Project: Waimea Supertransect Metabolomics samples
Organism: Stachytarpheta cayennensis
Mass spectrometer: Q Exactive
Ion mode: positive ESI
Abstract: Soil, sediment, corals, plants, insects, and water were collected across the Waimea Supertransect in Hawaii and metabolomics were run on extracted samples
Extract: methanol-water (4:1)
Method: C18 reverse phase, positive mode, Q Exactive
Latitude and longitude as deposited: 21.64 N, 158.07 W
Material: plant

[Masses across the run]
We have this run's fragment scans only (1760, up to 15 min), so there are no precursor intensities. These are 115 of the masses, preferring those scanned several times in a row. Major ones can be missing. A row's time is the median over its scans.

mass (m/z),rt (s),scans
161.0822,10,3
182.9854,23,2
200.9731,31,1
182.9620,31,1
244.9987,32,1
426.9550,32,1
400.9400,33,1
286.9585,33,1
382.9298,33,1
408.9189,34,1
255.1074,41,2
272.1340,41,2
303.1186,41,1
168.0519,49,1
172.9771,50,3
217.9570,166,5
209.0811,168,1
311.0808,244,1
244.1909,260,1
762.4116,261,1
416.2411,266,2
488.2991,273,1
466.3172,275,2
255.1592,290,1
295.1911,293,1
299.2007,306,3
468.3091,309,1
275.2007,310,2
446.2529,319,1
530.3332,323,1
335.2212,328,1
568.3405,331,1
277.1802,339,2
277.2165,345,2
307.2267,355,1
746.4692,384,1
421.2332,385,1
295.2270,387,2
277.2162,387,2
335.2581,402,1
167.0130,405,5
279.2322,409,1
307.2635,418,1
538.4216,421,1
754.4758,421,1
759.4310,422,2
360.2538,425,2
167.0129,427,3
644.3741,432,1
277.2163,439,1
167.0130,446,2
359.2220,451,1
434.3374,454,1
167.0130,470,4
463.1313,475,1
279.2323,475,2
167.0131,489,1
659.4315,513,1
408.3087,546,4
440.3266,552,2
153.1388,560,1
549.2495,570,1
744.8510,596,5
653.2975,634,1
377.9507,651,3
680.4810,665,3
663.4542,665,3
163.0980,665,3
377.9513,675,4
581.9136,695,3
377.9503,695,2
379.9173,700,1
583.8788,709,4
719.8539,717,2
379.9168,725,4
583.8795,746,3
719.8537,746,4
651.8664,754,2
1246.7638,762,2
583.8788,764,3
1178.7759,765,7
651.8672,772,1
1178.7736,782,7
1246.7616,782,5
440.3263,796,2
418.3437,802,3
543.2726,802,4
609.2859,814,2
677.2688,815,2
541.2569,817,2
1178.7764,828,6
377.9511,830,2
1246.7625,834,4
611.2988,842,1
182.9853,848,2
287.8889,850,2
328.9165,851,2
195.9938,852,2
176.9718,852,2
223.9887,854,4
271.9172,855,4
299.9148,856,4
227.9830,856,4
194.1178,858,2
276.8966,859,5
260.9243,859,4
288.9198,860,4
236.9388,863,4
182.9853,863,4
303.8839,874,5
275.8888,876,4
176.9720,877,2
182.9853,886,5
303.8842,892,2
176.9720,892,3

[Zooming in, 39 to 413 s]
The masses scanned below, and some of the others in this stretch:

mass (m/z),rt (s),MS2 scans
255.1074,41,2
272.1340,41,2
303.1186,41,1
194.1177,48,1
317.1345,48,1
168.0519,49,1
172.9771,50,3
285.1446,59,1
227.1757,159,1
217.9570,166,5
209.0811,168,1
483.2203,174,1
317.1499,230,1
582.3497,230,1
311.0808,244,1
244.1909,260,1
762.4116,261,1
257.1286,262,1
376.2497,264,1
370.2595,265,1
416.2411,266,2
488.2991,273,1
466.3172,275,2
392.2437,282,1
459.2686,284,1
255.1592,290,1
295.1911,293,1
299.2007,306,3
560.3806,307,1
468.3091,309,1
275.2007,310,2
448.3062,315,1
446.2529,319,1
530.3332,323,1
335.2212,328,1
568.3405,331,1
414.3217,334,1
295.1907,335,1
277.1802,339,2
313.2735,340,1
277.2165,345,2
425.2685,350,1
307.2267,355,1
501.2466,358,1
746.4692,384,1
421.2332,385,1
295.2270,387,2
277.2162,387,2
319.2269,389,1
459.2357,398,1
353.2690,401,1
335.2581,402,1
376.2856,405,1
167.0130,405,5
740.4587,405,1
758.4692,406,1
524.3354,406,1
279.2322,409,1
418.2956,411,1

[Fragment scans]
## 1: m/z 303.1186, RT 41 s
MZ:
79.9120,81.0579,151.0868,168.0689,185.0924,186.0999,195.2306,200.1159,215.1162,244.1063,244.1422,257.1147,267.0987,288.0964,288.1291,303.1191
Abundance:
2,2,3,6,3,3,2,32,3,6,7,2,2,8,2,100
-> Ion C12H19N2O7+, likely [M+H]+ of C12H18N2O7; structure open. Estimated probability 0.95. Likely class: Carboxylic acids and derivatives.
Peaks:
- 303.1191: precursor
- 288.0964: C11H16N2O7+•
- 267.0987: C12H15N2O5+ loss of 2 H2O
- 257.1147: C11H17N2O5+ loss of CH2O2
- 244.1063: C10H16N2O5+•
- 185.0924: C8H13N2O3+
- 168.0689: C11H8N2+•
- 151.0868: C8H11N2O+
Ranked candidates for C12H18N2O7 [M+H]+:
- Mycosporine-2-glycine, COC1=C(NCC(=O)O)CC(O)(CO)CC1=NCC(=O)O: 0.35
- CNC1=C(OC)C(=NC(C(=O)O)C(=O)O)CC(O)(CO)C1 (in silico): 0.05
- CCN=C1CC(O)(C(=O)O)C(O)C(NCC(=O)O)=C1OC (in silico): 0.03
- not listed: 0.57

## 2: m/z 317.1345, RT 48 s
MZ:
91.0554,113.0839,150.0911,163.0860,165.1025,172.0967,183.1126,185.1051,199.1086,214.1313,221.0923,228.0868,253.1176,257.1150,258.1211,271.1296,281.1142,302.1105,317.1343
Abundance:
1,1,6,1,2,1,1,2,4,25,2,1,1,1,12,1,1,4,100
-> Ion C13H21N2O7+, likely [M+H]+ of C13H20N2O7; structure open. Estimated probability 0.99. Likely class: Carboxylic acids and derivatives.
Peaks:
- 317.1343: precursor
- 258.1211: C11H18N2O5+•
- 221.0923: C11H13N2O3+
- 199.1086: C9H15N2O3+
- 183.1126: C9H15N2O2+
- 165.1025: C9H13N2O+
- 150.0911: C9H12NO+
Ranked candidates for C13H20N2O7 [M+H]+:
- COC1=C(NC(C)C(=O)O)CC(O)(CO)CC1=NCC(=O)O (in silico): 0.11
- COC1=C(NC(CO)C(=O)O)CC(CO)CC1=NCC(=O)O: 0.07
- COC1=C(N(C)CC(=O)O)CC(O)(CO)CC1=NCC(=O)O (in silico): 0.04
- not listed: 0.78

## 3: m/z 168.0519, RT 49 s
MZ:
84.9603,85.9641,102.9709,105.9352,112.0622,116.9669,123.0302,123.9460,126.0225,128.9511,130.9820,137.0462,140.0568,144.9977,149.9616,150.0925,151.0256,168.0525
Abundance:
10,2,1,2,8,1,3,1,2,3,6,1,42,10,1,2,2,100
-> [M+H]+ of C5H5N5O2; best candidate, uncertain: 8-Hydroxy-guanine, Nc1nc(=O)c2[nH]c(=O)[nH]c2[nH]1. Estimated probability 0.56.
Peaks:
- 168.0525: precursor
- 151.0256: C5H3N4O2+ loss of NH3
- 123.0302: C4H3N4O+ loss of CH3NO
Ranked candidates for C5H5N5O2 [M+H]+:
- 8-Hydroxy-guanine, Nc1nc(=O)c2[nH]c(=O)[nH]c2[nH]1: 0.56
- 6-amino-2,5-dihydro-1H-pyrazolo[3,4-d]pyrimidine-3,4-dione, Nc1nc2[nH][nH]c(=O)c2c(=O)[nH]1: 0.04
- 2-amino-5-hydroxy-1H-purin-6-one, NC1=NC2=NC=NC2(O)C(=O)N1: 0.03
- not listed: 0.37

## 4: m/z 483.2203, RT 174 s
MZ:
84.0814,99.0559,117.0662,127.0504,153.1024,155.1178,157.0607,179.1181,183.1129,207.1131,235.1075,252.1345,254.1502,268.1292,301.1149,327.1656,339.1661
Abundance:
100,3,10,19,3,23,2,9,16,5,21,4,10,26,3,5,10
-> Unknown.

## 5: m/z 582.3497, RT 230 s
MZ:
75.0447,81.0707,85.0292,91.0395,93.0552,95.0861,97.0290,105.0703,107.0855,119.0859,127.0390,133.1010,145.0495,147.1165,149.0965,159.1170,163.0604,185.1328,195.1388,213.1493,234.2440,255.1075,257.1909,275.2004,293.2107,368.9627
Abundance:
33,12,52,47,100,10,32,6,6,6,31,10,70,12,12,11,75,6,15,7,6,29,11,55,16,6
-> Ion C27H52NO12+, likely [M+NH4]+ of C27H48O12; structure open. Estimated probability 0.94.
Peaks:
- 257.1909: C18H25O+
- 255.1075: C9H19O8+
- 213.1493: C12H21O3+
- 195.1388: C12H19O2+
- 185.1328: C14H17+
- 163.0604: C6H11O5+
- 159.1170: C12H15+
- 149.0965: C10H13O+
- 147.1165: C11H15+
- 145.0495: C6H9O4+
- 133.1010: C10H13+
- 127.0390: C6H7O3+
- 119.0859: C9H11+
- 107.0855: C8H11+
- 105.0703: C8H9+
- 97.0290: C5H5O2+
- 95.0861: C7H11+
- 93.0552: C3H9O3+
- 91.0395: C3H7O3+
- 85.0292: C4H5O2+
- 81.0707: C6H9+
- 75.0447: C3H7O2+

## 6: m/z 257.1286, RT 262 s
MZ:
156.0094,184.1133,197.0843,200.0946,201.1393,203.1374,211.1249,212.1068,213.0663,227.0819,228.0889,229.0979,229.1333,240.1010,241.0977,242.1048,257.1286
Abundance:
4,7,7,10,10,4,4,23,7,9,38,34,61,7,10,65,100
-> Composition C15H17N2O2+; not identified further.

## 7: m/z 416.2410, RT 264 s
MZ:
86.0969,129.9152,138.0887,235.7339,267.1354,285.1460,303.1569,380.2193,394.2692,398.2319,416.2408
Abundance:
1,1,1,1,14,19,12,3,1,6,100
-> Losses from the precursor: H2O to 398.2319.

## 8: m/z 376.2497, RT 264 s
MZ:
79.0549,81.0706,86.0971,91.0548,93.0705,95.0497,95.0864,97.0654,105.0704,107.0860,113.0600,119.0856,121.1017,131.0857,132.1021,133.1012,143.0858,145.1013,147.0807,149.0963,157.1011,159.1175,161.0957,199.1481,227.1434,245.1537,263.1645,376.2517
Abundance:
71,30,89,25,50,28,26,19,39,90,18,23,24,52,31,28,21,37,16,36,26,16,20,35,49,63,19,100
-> Tentative composition C22H34NO4+. Estimated probability 0.76.
Peaks:
- 376.2517: precursor
- 263.1645: C16H23O3+
- 245.1537: C16H21O2+
- 227.1434: C16H19O+
- 199.1481: C15H19+
- 159.1175: C12H15+
- 157.1011: C12H13+
- 149.0963: C10H13O+
- 147.0807: C10H11O+
- 145.1013: C11H13+
- 143.0858: C11H11+
- 133.1012: C10H13+
- 132.1021: C6H14NO2+
- 131.0857: C10H11+
- 121.1017: C9H13+
- 119.0856: C9H11+
- 113.0600: C6H9O2+
- 107.0860: C8H11+
- 105.0704: C8H9+
- 97.0654: C6H9O+
- 95.0864: C7H11+
- 95.0497: C6H7O+
- 93.0705: C7H9+
- 91.0548: C7H7+
- 86.0971: C5H12N+
- 81.0706: C6H9+
- 79.0549: C6H7+

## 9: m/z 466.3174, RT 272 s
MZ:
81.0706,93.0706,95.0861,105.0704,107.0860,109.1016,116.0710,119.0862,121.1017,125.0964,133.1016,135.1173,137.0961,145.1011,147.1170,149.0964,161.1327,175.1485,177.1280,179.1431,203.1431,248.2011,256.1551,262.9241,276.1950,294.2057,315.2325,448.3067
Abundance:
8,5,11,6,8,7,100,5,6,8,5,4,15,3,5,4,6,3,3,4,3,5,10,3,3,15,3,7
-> Composition C26H44NO6+; not identified further. Estimated probability 0.98.
Peaks:
- 448.3067: C26H42NO5+ loss of H2O
- 256.1551: C13H22NO4+
- 248.2011: C16H26NO+
- 179.1431: C12H19O+
- 161.1327: C12H17+
- 149.0964: C10H13O+
- 147.1170: C11H15+
- 137.0961: C9H13O+
- 133.1016: C10H13+
- 125.0964: C8H13O+
- 121.1017: C9H13+
- 119.0862: C9H11+
- 116.0710: C5H10NO2+
- 109.1016: C8H13+
- 107.0860: C8H11+
- 105.0704: C8H9+
- 95.0861: C7H11+
- 93.0706: C7H9+
- 81.0706: C6H9+

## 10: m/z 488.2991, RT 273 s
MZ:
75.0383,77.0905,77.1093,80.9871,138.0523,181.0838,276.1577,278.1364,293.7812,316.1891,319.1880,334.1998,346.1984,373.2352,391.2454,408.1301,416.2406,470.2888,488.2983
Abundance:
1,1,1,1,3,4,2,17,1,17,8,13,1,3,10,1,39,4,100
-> Tentative composition C26H43NNaO6+. Estimated probability 0.86.
Peaks:
- 488.2983: precursor
- 470.2888: C26H41NNaO5+ loss of H2O
- 373.2352: C21H34NaO4+
- 334.1998: C17H29NNaO4+
- 319.1880: C17H28NaO4+
- 316.1891: C17H27NNaO3+
- 278.1364: C13H21NNaO4+
- 276.1577: C14H23NNaO3+
- 181.0838: C8H14NaO3+
- 138.0523: C5H9NNaO2+

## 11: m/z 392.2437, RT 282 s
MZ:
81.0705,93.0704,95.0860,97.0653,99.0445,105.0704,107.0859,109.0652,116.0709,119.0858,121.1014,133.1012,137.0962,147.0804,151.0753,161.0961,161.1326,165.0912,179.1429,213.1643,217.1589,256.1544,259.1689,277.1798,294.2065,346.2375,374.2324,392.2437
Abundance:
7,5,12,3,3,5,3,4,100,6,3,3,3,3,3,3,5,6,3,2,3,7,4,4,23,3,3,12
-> Composition C22H34NO5+; not identified further. Estimated probability 0.99.
Peaks:
- 392.2437: precursor
- 294.2065: C17H28NO3+ loss of C5H6O2
- 256.1544: C13H22NO4+
- 165.0912: C10H13O2+
- 161.1326: C12H17+
- 119.0858: C9H11+
- 116.0709: C5H10NO2+
- 105.0704: C8H9+
- 95.0860: C7H11+
- 93.0704: C7H9+
- 81.0705: C6H9+

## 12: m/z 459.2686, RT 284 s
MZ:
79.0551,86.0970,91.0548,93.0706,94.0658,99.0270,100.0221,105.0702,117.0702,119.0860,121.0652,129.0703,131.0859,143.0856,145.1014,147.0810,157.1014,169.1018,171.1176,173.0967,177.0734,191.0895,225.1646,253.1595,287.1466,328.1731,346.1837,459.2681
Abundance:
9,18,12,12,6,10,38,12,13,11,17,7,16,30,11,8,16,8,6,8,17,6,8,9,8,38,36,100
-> Formula candidates: C26H39N2O3S+, score 0.15.

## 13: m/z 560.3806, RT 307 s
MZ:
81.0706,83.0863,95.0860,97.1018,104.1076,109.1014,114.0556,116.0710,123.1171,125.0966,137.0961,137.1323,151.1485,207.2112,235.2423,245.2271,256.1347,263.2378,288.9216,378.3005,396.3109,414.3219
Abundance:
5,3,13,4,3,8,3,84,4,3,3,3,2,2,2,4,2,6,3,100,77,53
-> Formula candidates: C29H54NO9+, score 0.63. Under C29H54NO9+: fragments: 414.3219 C23H44NO5+, 396.3109 C23H42NO4+, 378.3005 C23H40NO3+, 263.2378 C18H31O+, 245.2271 C18H29+, 109.1014 C8H13+, 95.0860 C7H11+, 81.0706 C6H9+.

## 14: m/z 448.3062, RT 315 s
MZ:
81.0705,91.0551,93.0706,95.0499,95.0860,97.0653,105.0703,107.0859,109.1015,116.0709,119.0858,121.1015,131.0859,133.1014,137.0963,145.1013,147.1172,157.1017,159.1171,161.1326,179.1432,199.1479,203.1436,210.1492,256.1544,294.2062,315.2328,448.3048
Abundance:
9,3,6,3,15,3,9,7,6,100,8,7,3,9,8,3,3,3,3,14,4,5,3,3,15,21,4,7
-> Composition C26H42NO5+; not identified further. Estimated probability 0.99.
Peaks:
- 448.3048: precursor
- 256.1544: C13H22NO4+
- 199.1479: C15H19+
- 161.1326: C12H17+
- 137.0963: C9H13O+
- 133.1014: C10H13+
- 121.1015: C9H13+
- 119.0858: C9H11+
- 116.0709: C5H10NO2+
- 109.1015: C8H13+
- 107.0859: C8H11+
- 105.0703: C8H9+
- 95.0860: C7H11+
- 93.0706: C7H9+
- 81.0705: C6H9+

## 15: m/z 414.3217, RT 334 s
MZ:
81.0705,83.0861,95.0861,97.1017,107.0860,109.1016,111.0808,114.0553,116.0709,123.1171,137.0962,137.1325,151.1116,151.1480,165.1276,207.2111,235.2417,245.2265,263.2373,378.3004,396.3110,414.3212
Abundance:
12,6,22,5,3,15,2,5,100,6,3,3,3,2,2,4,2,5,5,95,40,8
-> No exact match. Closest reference: Pro-DCA, CC(CCC(=O)N1CCCC1C(=O)O)C1CCC2C3CCC4CC(O)CCC4(C)C3CC(O)C12C ([M+H]+ 490.3527), shifted by -76.0313 (-C6H4). Formula C23H43NO5, [M+H]+. The link is tentative.
Peaks:
- 414.3212: precursor
- 396.3110: C23H42NO4+ loss of H2O
- 378.3004: C23H40NO3+ loss of 2 H2O
- 263.2373: C18H31O+
- 151.1480: C11H19+
- 137.1325: C10H17+
- 116.0709: C5H10NO2+
- 114.0553: C5H8NO2+
- 109.1016: C8H13+
- 107.0860: C8H11+
- 97.1017: C7H13+
- 95.0861: C7H11+
- 83.0861: C6H11+
- 81.0705: C6H9+

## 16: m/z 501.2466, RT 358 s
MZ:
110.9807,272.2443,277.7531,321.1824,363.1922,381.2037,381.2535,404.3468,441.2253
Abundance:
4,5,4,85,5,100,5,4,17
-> Ion C26H38NaO8+, likely [M+Na]+ of C26H38O8; structure open. Estimated probability 0.96.
Peaks:
- 441.2253: C24H34NaO6+ loss of C2H4O2
- 381.2037: C22H30NaO4+

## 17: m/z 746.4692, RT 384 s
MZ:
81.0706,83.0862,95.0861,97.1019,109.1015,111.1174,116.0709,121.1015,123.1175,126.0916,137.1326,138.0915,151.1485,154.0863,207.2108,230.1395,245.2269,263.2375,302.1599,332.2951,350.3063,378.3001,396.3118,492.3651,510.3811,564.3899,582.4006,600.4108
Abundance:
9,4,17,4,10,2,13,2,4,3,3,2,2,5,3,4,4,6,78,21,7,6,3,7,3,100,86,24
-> Formula candidates: C38H68NO13+, score 0.59. Under C38H68NO13+: fragments: 582.4006 C32H56NO8+, 564.3899 C32H54NO7+, 350.3063 C22H40NO2+, 332.2951 C22H38NO+, 302.1599 C14H24NO6+, 263.2375 C18H31O+, 230.1395 C11H20NO4+, 154.0863 C8H12NO2+, 123.1175 C9H15+, 109.1015 C8H13+, 95.0861 C7H11+, 81.0706 C6H9+.

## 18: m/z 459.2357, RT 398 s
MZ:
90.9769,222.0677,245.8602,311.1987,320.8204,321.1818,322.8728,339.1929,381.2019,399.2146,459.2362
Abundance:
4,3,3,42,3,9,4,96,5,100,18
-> Ion C24H36NaO7+, likely [M+Na]+ of C24H36O7; structure open. Estimated probability 0.99. Likely class: Prenol lipids.
Peaks:
- 459.2362: precursor
- 399.2146: C22H32NaO5+ loss of C2H4O2
- 311.1987: C19H28NaO2+

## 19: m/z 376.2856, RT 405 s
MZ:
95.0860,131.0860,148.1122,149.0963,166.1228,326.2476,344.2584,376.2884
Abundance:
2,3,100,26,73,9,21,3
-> Composition C23H38NO3+; not identified further. Estimated probability 0.99.
Peaks:
- 376.2884: precursor
- 344.2584: C22H34NO2+ loss of CH4O
- 166.1228: C10H16NO+
- 149.0963: C10H13O+
- 148.1122: C10H14N+

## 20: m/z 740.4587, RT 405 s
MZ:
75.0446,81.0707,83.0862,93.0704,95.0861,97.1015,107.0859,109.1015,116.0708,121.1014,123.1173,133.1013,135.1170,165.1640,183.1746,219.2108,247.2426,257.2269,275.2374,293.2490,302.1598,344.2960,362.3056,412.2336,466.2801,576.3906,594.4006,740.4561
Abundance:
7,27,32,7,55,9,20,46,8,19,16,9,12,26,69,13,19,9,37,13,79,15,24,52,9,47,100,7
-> Tentative composition C39H66NO12+. Another ion of the same compound would help confirm this. Estimated probability 0.78.
Peaks:
- 740.4561: precursor
- 594.4006: C33H56NO8+
- 576.3906: C33H54NO7+
- 466.2801: C25H40NO7+
- 412.2336: C21H34NO7+
- 362.3056: C23H40NO2+
- 344.2960: C23H38NO+
- 302.1598: C14H24NO6+
- 293.2490: C19H33O2+
- 275.2374: C19H31O+
- 257.2269: C19H29+
- 247.2426: C18H31+
- 219.2108: C16H27+
- 183.1746: C12H23O+
- 165.1640: C12H21+
- 135.1170: C10H15+
- 133.1013: C10H13+
- 123.1173: C9H15+
- 121.1014: C9H13+
- 116.0708: C5H10NO2+
- 109.1015: C8H13+
- 107.0859: C8H11+
- 97.1015: C7H13+
- 95.0861: C7H11+
- 93.0704: C7H9+
- 83.0862: C6H11+
- 81.0707: C6H9+
- 75.0446: C3H7O2+

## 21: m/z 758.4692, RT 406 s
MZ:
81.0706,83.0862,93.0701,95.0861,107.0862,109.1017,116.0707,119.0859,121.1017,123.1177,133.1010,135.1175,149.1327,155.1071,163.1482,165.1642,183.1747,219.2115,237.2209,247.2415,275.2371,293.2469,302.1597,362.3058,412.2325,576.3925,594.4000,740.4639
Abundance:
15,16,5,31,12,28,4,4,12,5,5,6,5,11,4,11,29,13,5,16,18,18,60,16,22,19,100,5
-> Tentative composition C39H68NO13+. Estimated probability 0.80.
Peaks:
- 576.3925: C33H54NO7+
- 362.3058: C23H40NO2+
- 275.2371: C19H31O+
- 219.2115: C16H27+
- 183.1747: C12H23O+
- 165.1642: C12H21+
- 163.1482: C12H19+
- 155.1071: C9H15O2+
- 149.1327: C11H17+
- 135.1175: C10H15+
- 133.1010: C10H13+
- 123.1177: C9H15+
- 121.1017: C9H13+
- 119.0859: C9H11+
- 109.1017: C8H13+
- 107.0862: C8H11+
- 95.0861: C7H11+
- 93.0701: C7H9+
- 83.0862: C6H11+
- 81.0706: C6H9+

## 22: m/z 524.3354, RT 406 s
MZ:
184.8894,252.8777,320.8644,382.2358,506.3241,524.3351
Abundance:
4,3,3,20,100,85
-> Formula candidates: C25H51NO8P+, score 0.81; C30H47NNaO5+, score 0.09. Top candidate: [M+H]+ of C25H50NO8P. Under C25H51NO8P+: assigned ions: 506.3241 C25H49NO7P+, 382.2358 C17H37NO6P+.

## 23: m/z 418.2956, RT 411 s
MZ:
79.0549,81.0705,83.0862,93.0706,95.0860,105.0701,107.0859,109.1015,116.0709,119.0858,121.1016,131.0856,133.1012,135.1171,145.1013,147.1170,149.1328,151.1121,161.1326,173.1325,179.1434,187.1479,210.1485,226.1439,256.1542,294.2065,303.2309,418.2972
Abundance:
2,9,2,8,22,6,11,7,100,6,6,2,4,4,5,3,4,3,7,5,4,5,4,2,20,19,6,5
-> Composition C25H40NO4+; not identified further. Estimated probability 0.99.
Peaks:
- 418.2972: precursor
- 294.2065: C17H28NO3+
- 187.1479: C14H19+
- 173.1325: C13H17+
- 161.1326: C12H17+
- 149.1328: C11H17+
- 145.1013: C11H13+
- 135.1171: C10H15+
- 133.1012: C10H13+
- 121.1016: C9H13+
- 119.0858: C9H11+
- 116.0709: C5H10NO2+
- 109.1015: C8H13+
- 107.0859: C8H11+
- 105.0701: C8H9+
- 95.0860: C7H11+
- 93.0706: C7H9+
- 81.0705: C6H9+

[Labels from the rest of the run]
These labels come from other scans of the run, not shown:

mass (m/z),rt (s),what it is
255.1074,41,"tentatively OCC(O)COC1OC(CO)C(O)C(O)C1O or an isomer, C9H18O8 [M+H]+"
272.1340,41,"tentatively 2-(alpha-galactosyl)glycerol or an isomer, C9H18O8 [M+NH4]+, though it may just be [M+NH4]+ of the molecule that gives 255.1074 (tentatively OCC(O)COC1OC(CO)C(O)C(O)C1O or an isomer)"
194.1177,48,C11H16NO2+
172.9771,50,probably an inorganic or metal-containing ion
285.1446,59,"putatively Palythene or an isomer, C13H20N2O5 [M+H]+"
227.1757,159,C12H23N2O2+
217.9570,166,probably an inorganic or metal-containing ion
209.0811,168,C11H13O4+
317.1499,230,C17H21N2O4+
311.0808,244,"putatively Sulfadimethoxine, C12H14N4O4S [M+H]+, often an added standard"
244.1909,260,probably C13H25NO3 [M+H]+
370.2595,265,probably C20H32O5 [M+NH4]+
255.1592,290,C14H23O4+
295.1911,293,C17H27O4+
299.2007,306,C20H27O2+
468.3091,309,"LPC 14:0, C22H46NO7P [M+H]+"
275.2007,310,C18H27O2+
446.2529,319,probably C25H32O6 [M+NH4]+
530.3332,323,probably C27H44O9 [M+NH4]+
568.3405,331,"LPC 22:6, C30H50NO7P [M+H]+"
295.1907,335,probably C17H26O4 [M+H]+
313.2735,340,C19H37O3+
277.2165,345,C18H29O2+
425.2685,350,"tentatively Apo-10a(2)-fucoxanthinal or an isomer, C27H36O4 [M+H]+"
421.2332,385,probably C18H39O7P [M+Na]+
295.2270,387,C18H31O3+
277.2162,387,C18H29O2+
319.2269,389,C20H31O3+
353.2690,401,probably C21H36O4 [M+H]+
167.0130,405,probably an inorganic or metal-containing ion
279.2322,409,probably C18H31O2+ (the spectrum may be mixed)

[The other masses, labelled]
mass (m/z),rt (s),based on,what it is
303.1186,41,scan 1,probably C12H18N2O7 [M+H]+
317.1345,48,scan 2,probably C13H20N2O7 [M+H]+
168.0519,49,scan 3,"tentatively 8-Hydroxy-guanine, C5H5N5O2 [M+H]+"
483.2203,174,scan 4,no label
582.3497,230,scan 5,probably C27H48O12 [M+NH4]+
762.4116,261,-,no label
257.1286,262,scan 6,probably C15H17N2O2+
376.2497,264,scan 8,tentatively C22H34NO4+
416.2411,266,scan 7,no label
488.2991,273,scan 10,tentatively C26H43NNaO6+
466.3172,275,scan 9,C26H44NO6+
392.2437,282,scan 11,C22H34NO5+
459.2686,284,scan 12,no label
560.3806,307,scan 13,no label
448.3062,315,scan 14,C26H42NO5+
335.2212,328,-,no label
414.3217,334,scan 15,probably C23H43NO5 [M+H]+
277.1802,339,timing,probably [M+H-H2O]+ of the molecule that gives 295.1907 (C17H26O4)
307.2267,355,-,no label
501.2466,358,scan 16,probably C26H38O8 [M+Na]+
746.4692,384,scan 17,no label
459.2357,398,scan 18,probably C24H36O7 [M+Na]+
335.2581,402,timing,probably [M+H-H2O]+ of the molecule that gives 353.2690 (C21H36O4)
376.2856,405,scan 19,C23H38NO3+
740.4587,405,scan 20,tentatively C39H66NO12+
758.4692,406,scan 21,tentatively C39H68NO13+
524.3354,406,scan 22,no label
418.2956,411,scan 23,C25H40NO4+

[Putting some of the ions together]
- At 335 s, 2 masses probably come from one molecule, C17H26O4: 295.1907 [M+H]+ and 277.1802 [M+H-H2O]+.
- At 401 s, 2 masses probably come from one molecule, C21H36O4: 353.2690 [M+H]+ and 335.2581 [M+H-H2O]+.